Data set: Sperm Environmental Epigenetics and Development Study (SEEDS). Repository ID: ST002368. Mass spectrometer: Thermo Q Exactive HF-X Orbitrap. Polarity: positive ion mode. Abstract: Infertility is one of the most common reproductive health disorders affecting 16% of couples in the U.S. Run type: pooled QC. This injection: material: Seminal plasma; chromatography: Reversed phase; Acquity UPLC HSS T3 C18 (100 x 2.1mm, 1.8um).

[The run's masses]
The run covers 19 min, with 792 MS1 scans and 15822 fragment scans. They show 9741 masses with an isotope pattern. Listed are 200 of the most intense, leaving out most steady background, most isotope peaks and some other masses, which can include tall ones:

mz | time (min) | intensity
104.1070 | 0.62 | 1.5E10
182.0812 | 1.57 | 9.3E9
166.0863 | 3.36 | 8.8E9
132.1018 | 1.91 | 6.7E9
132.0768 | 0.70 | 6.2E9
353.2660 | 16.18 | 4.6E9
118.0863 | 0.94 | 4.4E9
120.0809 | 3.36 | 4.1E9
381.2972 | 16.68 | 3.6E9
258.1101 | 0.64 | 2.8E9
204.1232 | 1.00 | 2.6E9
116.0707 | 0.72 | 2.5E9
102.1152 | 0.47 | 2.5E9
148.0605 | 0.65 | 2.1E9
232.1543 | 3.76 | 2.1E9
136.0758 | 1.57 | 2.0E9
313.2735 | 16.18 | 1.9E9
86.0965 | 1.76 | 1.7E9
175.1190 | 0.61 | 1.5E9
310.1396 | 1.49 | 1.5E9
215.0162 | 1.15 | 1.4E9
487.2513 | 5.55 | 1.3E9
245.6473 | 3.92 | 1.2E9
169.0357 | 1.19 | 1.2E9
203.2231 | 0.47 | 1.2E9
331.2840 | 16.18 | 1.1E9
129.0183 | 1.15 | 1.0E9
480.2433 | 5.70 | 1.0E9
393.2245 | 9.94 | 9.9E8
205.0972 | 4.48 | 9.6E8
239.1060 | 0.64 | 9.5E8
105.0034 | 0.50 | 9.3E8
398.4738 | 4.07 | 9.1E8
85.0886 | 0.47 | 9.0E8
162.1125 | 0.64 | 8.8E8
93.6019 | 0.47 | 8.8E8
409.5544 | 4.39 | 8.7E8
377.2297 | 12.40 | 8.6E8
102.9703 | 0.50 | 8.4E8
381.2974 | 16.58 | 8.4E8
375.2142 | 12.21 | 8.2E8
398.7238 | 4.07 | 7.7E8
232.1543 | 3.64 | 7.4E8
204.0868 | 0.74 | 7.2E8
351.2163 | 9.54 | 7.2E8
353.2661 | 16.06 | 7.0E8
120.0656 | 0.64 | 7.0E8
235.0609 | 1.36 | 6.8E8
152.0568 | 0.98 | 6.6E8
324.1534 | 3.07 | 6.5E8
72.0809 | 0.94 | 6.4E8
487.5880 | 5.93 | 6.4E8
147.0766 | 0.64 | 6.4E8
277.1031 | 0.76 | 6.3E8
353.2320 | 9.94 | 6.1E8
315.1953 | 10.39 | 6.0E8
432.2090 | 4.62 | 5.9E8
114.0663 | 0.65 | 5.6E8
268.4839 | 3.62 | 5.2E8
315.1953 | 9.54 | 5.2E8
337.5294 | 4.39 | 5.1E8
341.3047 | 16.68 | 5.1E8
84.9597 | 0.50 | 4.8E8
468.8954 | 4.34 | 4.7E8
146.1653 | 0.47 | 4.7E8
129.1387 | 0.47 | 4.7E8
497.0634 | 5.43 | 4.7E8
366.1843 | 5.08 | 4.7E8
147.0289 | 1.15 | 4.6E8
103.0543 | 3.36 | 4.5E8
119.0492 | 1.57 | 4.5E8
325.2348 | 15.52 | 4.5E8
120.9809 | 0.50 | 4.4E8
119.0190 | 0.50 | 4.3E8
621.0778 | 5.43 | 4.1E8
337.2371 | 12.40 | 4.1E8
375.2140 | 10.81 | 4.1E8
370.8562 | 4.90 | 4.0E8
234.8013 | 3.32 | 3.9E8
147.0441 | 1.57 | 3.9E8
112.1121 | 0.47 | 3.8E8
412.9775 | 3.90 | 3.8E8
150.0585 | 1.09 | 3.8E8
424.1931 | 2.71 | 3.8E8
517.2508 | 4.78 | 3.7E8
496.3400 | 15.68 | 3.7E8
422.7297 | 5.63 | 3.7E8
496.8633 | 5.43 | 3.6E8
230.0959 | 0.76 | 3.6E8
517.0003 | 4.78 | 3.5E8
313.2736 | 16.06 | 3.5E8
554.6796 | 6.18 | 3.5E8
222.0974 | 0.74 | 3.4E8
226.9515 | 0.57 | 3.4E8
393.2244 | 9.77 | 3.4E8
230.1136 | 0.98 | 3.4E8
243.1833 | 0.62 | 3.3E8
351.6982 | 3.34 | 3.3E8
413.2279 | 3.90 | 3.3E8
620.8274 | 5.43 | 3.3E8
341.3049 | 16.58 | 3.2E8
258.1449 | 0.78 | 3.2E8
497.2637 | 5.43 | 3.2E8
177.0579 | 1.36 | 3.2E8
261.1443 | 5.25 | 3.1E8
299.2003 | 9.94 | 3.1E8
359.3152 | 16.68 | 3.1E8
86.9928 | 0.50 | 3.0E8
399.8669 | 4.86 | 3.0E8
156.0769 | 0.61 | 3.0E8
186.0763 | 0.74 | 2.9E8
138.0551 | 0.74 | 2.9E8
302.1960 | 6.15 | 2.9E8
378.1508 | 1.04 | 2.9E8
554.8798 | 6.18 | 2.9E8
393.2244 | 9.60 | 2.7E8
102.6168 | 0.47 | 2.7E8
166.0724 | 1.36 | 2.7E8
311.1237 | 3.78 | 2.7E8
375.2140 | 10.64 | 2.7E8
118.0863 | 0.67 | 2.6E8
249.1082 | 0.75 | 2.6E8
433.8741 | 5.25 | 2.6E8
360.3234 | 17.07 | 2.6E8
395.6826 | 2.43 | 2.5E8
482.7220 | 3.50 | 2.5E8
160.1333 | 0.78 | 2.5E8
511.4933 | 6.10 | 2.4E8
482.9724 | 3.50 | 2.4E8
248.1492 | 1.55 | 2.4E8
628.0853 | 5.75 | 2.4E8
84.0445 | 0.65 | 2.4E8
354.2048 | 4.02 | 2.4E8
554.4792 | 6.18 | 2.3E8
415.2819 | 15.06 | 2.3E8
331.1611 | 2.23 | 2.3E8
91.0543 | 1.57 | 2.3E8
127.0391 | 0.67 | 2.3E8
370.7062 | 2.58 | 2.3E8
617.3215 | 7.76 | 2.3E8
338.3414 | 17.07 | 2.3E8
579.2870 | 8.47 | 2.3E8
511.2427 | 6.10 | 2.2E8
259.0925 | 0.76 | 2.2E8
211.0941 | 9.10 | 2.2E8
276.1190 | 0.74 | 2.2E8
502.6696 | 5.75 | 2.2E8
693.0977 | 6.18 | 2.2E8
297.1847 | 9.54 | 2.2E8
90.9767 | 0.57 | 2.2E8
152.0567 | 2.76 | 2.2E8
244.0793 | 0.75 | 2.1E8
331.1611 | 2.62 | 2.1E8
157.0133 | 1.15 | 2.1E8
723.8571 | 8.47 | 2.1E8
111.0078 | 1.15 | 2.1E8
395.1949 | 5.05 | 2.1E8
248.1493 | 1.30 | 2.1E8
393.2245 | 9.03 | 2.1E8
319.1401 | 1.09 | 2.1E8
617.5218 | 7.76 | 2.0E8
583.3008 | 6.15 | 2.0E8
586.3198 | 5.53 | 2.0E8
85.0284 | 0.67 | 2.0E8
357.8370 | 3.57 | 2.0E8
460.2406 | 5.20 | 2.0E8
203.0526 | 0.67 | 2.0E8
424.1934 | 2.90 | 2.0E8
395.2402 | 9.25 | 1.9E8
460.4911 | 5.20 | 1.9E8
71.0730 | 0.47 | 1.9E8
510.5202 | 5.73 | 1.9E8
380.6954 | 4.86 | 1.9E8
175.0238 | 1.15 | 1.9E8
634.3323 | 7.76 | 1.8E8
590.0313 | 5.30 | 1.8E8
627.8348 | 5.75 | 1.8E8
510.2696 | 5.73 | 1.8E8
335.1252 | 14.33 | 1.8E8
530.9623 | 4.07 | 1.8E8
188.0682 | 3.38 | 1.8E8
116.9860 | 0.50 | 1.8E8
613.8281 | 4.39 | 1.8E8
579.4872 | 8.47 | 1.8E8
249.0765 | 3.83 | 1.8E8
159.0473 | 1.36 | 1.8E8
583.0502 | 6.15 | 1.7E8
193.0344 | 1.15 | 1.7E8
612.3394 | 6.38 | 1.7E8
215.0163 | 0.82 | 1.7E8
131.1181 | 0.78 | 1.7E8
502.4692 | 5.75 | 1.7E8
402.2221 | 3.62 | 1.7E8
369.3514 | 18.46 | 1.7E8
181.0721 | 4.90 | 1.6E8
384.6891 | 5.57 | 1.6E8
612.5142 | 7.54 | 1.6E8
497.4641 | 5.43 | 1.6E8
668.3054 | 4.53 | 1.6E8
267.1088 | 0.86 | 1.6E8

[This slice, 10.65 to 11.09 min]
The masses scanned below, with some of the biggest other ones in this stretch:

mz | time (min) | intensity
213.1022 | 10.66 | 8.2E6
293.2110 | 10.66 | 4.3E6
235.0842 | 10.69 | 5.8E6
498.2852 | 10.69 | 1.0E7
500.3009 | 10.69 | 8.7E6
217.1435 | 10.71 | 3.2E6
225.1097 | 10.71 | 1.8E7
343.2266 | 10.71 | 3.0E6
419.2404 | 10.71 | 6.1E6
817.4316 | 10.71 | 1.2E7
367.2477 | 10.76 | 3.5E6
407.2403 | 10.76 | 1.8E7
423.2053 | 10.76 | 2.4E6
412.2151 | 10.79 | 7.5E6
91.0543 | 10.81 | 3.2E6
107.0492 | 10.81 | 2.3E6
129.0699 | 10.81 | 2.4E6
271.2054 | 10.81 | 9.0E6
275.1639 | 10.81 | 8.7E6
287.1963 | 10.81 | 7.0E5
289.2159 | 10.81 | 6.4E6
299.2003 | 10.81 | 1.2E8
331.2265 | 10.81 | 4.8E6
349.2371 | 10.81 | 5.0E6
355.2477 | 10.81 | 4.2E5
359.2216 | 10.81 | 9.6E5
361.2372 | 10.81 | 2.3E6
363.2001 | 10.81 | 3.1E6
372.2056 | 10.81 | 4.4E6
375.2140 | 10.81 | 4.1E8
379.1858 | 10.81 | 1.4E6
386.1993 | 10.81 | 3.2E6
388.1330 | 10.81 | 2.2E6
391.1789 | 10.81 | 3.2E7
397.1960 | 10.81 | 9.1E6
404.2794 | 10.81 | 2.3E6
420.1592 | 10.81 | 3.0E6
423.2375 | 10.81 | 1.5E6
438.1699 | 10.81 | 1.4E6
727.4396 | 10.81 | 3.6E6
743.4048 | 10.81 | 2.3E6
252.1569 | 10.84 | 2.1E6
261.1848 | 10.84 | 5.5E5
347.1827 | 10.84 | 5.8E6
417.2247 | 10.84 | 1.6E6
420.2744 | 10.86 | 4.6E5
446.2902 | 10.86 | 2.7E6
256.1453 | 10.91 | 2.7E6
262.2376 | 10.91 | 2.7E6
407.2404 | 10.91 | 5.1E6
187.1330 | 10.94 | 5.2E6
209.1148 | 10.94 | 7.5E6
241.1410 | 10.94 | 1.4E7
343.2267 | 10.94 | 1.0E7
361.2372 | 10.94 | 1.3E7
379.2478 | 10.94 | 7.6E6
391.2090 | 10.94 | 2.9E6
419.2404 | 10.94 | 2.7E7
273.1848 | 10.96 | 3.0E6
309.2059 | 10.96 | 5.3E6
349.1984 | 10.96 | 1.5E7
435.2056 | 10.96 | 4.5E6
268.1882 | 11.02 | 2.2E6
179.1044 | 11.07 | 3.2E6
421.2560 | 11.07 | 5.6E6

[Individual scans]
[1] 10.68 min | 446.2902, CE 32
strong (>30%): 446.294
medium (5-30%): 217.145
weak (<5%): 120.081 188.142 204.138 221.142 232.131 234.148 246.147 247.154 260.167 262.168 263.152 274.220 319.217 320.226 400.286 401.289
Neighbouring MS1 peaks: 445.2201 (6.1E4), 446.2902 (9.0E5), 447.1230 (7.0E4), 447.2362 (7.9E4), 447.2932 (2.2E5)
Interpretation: Neutral losses: CH2O2 to 400.286. By mass alone: 120.081 C8H10N+. Possible markers: 120.081 (phenylalanine immonium). Formula: undetermined. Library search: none.

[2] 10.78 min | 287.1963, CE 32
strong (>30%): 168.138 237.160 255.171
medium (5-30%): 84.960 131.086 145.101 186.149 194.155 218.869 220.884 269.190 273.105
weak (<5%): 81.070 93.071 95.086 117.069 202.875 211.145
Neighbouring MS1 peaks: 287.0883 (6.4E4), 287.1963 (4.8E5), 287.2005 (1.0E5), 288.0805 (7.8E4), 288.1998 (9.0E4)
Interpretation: C14H27N2O4+; most likely C14H26N2O4 as [M+H]+. No structure assigned.
Peak formulas, by exact mass:
- 255.171 C13H23N2O3+ (CH4O lost)
- 237.160 C13H21N2O2+
- 186.149 C10H20NO2+
- 168.138 C10H18NO+
- 145.101 C11H13+
- 131.086 C10H11+
- 117.069 C9H9+
- 81.070 C6H9+

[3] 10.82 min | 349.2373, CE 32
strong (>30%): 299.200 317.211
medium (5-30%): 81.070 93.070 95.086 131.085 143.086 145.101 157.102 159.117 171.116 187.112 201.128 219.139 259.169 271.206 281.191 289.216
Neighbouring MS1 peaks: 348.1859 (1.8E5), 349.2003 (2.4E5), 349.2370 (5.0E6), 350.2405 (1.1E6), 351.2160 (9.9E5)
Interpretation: Ion formula C21H33O4+; adduct and structure open.
Peak formulas, by exact mass:
- 317.211 C20H29O3+ (CH4O lost)
- 299.200 C20H27O2+
- 289.216 C19H29O2+ (C2H4O2 lost)
- 281.191 C20H25O+
- 271.206 C19H27O+ (C2H6O3 lost)
- 259.169 C17H23O2+ (C4H10O2 lost)
- 201.128 C14H17O+
- 187.112 C13H15O+
- 171.116 C13H15+
- 159.117 C12H15+
- 157.102 C12H13+
- 145.101 C11H13+
- 143.086 C11H11+
- 131.085 C10H11+
- 95.086 C7H11+
- 93.070 C7H9+
- 81.070 C6H9+

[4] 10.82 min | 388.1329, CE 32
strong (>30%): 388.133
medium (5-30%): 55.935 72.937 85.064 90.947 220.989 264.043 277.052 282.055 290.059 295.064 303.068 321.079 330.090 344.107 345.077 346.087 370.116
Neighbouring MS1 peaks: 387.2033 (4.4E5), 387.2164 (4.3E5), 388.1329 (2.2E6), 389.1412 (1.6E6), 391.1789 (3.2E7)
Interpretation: Probably not a sample metabolite as such: iron adduct ion, FeC17H31NO3Cl+.

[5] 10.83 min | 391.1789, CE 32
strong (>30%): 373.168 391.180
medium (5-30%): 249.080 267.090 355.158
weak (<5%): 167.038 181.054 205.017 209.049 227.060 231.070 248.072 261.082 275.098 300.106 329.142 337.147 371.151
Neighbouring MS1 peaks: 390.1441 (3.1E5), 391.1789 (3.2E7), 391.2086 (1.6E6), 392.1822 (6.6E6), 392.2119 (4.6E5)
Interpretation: Neutral losses: H2O to 373.168, 2 H2O to 355.158. Ranked ion formulas (unconfirmed): C19H24FN4O4+, score 0.24. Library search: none.

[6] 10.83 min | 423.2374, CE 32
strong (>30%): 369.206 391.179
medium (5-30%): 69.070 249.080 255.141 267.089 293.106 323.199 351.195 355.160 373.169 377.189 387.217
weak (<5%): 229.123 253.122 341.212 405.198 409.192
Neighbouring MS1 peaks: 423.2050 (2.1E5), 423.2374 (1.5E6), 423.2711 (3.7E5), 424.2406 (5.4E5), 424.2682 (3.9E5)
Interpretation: Neutral losses: 2 H2O to 387.217, 3 H2O to 369.206. By mass alone: 69.070 C5H9+. Formula: undetermined. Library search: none.

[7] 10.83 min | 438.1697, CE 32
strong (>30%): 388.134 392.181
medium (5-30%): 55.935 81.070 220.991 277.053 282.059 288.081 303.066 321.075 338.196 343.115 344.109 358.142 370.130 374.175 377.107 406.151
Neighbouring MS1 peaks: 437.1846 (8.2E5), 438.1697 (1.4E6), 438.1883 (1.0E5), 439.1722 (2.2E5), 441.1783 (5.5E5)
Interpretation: By mass alone: 81.070 C6H9+. Ranked ion formulas (unconfirmed): C20H28N3O6S+, score 0.16. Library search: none.

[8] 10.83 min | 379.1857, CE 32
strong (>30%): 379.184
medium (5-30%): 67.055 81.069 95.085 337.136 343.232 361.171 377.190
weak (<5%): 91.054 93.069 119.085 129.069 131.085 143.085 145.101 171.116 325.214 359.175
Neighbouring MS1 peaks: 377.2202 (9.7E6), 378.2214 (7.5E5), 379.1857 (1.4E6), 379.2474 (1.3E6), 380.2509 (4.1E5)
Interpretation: By mass alone: 131.085 C10H11+, 95.085 C7H11+, 91.054 C7H7+, 81.069 C6H9+, 67.055 C5H7+. Possible markers: 91.054 (benzyl or tropylium). Formula: undetermined. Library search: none. The spectrum may be mixed.

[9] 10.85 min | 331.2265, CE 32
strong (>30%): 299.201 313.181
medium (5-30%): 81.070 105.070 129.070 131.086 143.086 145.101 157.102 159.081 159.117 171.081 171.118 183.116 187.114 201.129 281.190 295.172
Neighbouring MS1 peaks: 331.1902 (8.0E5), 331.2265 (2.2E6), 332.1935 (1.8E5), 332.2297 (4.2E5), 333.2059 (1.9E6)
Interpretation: Ion formula C21H31O3+; adduct and structure open.
Peak formulas, by exact mass:
- 299.201 C20H27O2+ (CH4O lost)
- 281.190 C20H25O+
- 201.129 C14H17O+
- 183.116 C14H15+
- 171.118 C13H15+
- 171.081 C12H11O+
- 159.117 C12H15+
- 159.081 C11H11O+
- 157.102 C12H13+
- 145.101 C11H13+
- 143.086 C11H11+
- 131.086 C10H11+
- 129.070 C10H9+
- 105.070 C8H9+
- 81.070 C6H9+

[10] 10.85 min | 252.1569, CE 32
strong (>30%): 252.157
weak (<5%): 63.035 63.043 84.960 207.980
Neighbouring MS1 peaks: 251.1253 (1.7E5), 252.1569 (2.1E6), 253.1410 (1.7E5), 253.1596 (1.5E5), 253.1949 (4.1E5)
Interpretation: Ion formula C12H23NNaO3+; adduct and structure open. This ion alone may not settle the call.

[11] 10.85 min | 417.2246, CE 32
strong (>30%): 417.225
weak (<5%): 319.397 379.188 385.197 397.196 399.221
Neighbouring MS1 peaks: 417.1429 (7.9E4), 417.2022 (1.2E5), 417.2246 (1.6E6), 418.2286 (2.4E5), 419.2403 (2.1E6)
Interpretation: Ion formula C22H34NaO6+; adduct and structure open. This scan alone may not settle the call.

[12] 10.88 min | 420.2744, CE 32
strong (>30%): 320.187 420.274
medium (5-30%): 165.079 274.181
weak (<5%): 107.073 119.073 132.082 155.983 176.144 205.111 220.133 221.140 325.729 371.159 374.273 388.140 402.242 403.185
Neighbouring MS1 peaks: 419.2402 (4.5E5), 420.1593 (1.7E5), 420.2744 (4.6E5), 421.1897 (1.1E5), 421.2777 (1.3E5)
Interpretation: Ion formula probably C24H38NO5+.
Peak formulas, by exact mass:
- 420.274 C24H38NO5+ (precursor)
- 320.187 C18H26NO4+
- 274.181 C17H24NO2+
- 220.133 C13H18NO2+
- 176.144 C12H18N+
- 165.079 C9H11NO2+•
- 132.082 C9H10N+
- 119.073 C8H9N+•

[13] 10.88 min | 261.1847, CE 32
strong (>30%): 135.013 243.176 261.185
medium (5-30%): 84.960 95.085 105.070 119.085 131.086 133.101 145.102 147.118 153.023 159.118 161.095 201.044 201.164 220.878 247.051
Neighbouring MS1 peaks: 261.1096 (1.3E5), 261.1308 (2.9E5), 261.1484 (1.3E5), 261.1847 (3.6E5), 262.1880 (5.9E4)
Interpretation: Ion formula C17H25O2+; adduct and structure open. The spectrum may be mixed.

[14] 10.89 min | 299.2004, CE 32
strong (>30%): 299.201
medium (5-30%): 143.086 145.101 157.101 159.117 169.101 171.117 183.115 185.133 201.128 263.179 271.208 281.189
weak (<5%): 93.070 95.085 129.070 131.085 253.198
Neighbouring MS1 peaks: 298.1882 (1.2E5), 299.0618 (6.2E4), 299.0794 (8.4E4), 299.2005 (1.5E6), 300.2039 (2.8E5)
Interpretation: Ion formula C20H27O2+; adduct and structure open.
Peak formulas, by exact mass:
- 299.201 C20H27O2+ (precursor)
- 281.189 C20H25O+ (H2O lost)
- 263.179 C20H23+ (2 H2O lost)
- 201.128 C14H17O+ (C6H10O lost)
- 185.133 C14H17+
- 171.117 C13H15+
- 169.101 C13H13+
- 159.117 C12H15+
- 157.101 C12H13+
- 145.101 C11H13+
- 143.086 C11H11+
- 131.085 C10H11+
- 129.070 C10H9+
- 95.085 C7H11+
- 93.070 C7H9+

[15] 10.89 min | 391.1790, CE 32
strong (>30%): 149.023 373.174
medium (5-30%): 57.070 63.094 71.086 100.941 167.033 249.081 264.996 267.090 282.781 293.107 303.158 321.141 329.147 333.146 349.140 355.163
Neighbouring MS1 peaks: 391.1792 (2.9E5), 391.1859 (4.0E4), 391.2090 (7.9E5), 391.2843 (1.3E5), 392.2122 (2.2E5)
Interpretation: By mass alone: 71.086 C5H11+, 57.070 C4H9+. Formula: undetermined. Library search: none. The spectrum may be mixed.

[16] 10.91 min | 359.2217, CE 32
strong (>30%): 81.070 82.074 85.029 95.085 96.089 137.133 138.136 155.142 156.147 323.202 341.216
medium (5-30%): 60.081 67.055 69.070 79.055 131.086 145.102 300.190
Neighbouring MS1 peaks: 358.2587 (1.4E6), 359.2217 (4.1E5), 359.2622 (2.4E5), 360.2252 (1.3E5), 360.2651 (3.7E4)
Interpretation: C22H31O4+; most likely C22H30O4 as [M+H]+. No structure assigned.
Peak formulas, by exact mass:
- 323.202 C22H27O2+ (2 H2O lost)
- 155.142 C10H19O+
- 145.102 C11H13+
- 137.133 C10H17+
- 131.086 C10H11+
- 95.085 C7H11+
- 85.029 C4H5O2+
- 81.070 C6H9+
- 79.055 C6H7+
- 69.070 C5H9+
- 67.055 C5H7+

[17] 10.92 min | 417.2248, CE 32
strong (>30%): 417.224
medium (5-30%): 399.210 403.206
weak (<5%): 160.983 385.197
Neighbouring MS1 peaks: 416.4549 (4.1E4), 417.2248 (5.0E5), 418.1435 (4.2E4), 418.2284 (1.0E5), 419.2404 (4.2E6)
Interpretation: Ion formula C22H34NaO6+; adduct and structure open. This scan alone may not settle the call.

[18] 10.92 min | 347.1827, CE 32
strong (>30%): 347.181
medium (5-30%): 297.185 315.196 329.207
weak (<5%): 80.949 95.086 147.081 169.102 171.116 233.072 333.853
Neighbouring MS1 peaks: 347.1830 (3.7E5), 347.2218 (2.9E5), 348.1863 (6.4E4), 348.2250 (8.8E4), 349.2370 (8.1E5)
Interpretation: Ion formula probably C18H28NaO5+. This scan alone may not settle the call.

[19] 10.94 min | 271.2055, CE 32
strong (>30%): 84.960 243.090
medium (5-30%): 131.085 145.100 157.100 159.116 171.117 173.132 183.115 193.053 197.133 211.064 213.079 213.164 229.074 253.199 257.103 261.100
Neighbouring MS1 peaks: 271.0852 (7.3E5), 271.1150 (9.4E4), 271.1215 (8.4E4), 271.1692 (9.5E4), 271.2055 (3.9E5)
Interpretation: Ion formula C19H27O+; adduct and structure open. This scan alone may not settle the call. The spectrum may be mixed.

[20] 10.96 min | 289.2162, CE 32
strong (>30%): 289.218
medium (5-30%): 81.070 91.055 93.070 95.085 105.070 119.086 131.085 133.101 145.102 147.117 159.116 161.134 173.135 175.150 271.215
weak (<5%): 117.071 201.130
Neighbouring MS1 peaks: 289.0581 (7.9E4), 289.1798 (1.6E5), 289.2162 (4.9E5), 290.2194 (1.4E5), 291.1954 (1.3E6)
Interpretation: By mass alone: 147.117 C11H15+, 133.101 C10H13+, 131.085 C10H11+, 119.086 C9H11+, 105.070 C8H9+, 95.085 C7H11+, 93.070 C7H9+, 91.055 C7H7+, 81.070 C6H9+. Possible markers: 91.055 (benzyl or tropylium). Formula: undetermined. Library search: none.

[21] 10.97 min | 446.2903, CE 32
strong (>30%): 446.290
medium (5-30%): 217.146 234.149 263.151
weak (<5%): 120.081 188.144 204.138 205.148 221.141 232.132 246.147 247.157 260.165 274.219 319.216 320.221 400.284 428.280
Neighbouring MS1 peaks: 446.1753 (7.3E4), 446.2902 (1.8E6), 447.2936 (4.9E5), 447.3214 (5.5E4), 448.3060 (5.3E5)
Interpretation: Ion formula C26H40NO5+; adduct and structure open.
Peak formulas, by exact mass:
- 446.290 C26H40NO5+ (precursor)
- 428.280 C26H38NO4+ (H2O lost)
- 400.284 C25H38NO3+ (CH2O2 lost)
- 320.221 C19H30NO3+
- 319.216 C19H29NO3+•
- 263.151 C15H21NO3+•
- 260.165 C16H22NO2+
- 247.157 C15H21NO2+•
- 234.149 C14H20NO2+
- 217.146 C14H19NO+•
- 204.138 C13H18NO+
- 188.144 C13H18N+
- 120.081 C8H10N+

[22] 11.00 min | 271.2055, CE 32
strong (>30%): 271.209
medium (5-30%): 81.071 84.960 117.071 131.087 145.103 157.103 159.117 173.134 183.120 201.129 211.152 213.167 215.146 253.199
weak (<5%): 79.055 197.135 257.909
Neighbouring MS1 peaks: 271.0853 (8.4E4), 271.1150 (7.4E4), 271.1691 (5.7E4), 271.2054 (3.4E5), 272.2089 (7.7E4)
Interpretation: By mass alone: 159.117 C12H15+, 79.055 C6H7+. Formula: undetermined. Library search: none.

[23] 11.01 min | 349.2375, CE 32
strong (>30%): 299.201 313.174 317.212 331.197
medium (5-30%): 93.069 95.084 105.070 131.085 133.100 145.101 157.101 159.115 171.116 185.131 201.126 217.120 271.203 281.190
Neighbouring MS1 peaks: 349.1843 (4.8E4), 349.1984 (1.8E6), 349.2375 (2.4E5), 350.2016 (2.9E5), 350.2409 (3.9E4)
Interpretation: Ion formula C21H33O4+; adduct and structure open.
Peak formulas, by exact mass:
- 317.212 C20H29O3+ (CH4O lost)
- 299.201 C20H27O2+
- 281.190 C20H25O+
- 171.116 C13H15+
- 157.101 C12H13+
- 145.101 C11H13+
- 131.085 C10H11+
- 105.070 C8H9+
- 93.069 C7H9+

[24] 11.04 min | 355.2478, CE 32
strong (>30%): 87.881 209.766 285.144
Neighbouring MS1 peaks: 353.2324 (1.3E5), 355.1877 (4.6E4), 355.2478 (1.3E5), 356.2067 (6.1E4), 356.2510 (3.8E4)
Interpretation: Ion formula probably C20H35O5+.

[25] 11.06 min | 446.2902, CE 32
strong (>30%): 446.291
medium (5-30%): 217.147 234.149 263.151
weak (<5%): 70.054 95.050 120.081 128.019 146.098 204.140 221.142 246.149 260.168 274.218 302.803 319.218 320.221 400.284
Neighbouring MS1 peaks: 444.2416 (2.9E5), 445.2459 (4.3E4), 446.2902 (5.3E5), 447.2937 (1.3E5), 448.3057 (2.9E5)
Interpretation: Ion formula C26H40NO5+; adduct and structure open.
Peak formulas, by exact mass:
- 446.291 C26H40NO5+ (precursor)
- 400.284 C25H38NO3+ (CH2O2 lost)
- 320.221 C19H30NO3+
- 263.151 C15H21NO3+•
- 246.149 C15H20NO2+
- 234.149 C14H20NO2+
- 221.142 C13H19NO2+•
- 217.147 C14H19NO+•
- 120.081 C8H10N+
- 95.050 C6H7O+

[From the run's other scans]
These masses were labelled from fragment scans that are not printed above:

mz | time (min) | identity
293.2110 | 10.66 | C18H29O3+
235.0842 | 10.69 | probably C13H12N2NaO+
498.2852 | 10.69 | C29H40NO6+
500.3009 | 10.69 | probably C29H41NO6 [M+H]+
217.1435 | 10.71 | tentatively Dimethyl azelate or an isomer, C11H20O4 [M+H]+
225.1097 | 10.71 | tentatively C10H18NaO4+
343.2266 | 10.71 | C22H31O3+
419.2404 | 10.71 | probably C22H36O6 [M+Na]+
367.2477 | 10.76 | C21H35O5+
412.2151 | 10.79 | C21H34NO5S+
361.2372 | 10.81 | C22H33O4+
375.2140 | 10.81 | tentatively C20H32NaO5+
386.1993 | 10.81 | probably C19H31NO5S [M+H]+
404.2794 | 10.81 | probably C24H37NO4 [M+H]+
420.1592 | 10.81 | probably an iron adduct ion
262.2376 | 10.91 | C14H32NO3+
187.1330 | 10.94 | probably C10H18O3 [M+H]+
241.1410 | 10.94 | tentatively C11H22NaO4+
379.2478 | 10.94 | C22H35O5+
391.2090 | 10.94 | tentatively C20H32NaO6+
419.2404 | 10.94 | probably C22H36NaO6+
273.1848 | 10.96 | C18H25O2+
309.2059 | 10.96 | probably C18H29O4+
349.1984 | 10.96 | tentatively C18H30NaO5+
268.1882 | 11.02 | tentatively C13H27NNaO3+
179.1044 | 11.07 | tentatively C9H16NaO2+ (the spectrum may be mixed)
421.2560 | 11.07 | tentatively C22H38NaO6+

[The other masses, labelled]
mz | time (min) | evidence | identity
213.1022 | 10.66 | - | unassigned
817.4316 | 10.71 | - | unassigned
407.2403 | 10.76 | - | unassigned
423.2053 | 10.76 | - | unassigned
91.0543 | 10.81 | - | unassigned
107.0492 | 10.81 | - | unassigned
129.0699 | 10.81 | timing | probably an in-source fragment of the molecule that gives 331.2265 (C21H31O3+)
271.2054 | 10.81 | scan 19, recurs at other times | probably C19H27O+ (the spectrum may be mixed) (perhaps background, or a peak's tail)
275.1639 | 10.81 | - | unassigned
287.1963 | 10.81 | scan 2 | probably C14H26N2O4 [M+H]+
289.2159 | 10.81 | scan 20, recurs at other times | unassigned (perhaps background, or a peak's tail)
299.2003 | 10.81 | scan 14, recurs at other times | C20H27O2+ (perhaps background, or a peak's tail)
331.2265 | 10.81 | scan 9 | C21H31O3+
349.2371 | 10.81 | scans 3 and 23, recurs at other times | C21H33O4+ (perhaps background, or a peak's tail)
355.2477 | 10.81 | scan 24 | tentatively C20H35O5+
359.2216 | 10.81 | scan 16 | probably C22H30O4 [M+H]+
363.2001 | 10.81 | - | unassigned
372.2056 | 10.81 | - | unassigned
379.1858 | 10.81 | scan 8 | unassigned
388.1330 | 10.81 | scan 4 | probably an iron adduct ion
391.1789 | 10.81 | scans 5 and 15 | unassigned
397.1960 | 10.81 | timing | probably [M+2Na-H]+ of the molecule that gives 375.2140 (tentatively C20H32O5)
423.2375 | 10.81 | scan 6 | unassigned
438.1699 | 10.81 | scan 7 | unassigned
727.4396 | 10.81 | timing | probably [2M+Na]+ of the molecule that gives 375.2140 (tentatively C20H32O5)
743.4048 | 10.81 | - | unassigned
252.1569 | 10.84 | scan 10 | probably C12H23NNaO3+
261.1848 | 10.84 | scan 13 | probably C17H25O2+ (the spectrum may be mixed)
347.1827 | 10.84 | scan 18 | tentatively C18H28NaO5+
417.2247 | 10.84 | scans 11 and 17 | probably C22H34NaO6+
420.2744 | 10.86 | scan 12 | tentatively C24H38NO5+
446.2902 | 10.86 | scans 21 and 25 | C26H40NO5+
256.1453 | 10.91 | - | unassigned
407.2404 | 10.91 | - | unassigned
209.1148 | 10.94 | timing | probably [M+Na]+ of the molecule that gives 187.1330 (C10H18O3)
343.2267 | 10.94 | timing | probably [M+H-2H2O]+ of the molecule that gives 379.2478 (C22H34O5)
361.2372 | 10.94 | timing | probably [M+H-H2O]+ of the molecule that gives 379.2478 (C22H34O5)
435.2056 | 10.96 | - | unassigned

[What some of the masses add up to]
- At 10.81 min, 3 masses probably come from one molecule, C20H32O5: 375.2140 [M+Na]+, 397.1960 [M+2Na-H]+ and 727.4396 [2M+Na]+.
- At 10.94 min, 2 masses probably come from one molecule, C10H18O3: 187.1330 [M+H]+ and 209.1148 [M+Na]+.
- At 10.94 min, 3 masses probably come from one molecule, C22H34O5: 379.2478 [M+H]+, 361.2372 [M+H-H2O]+ and 343.2267 [M+H-2H2O]+.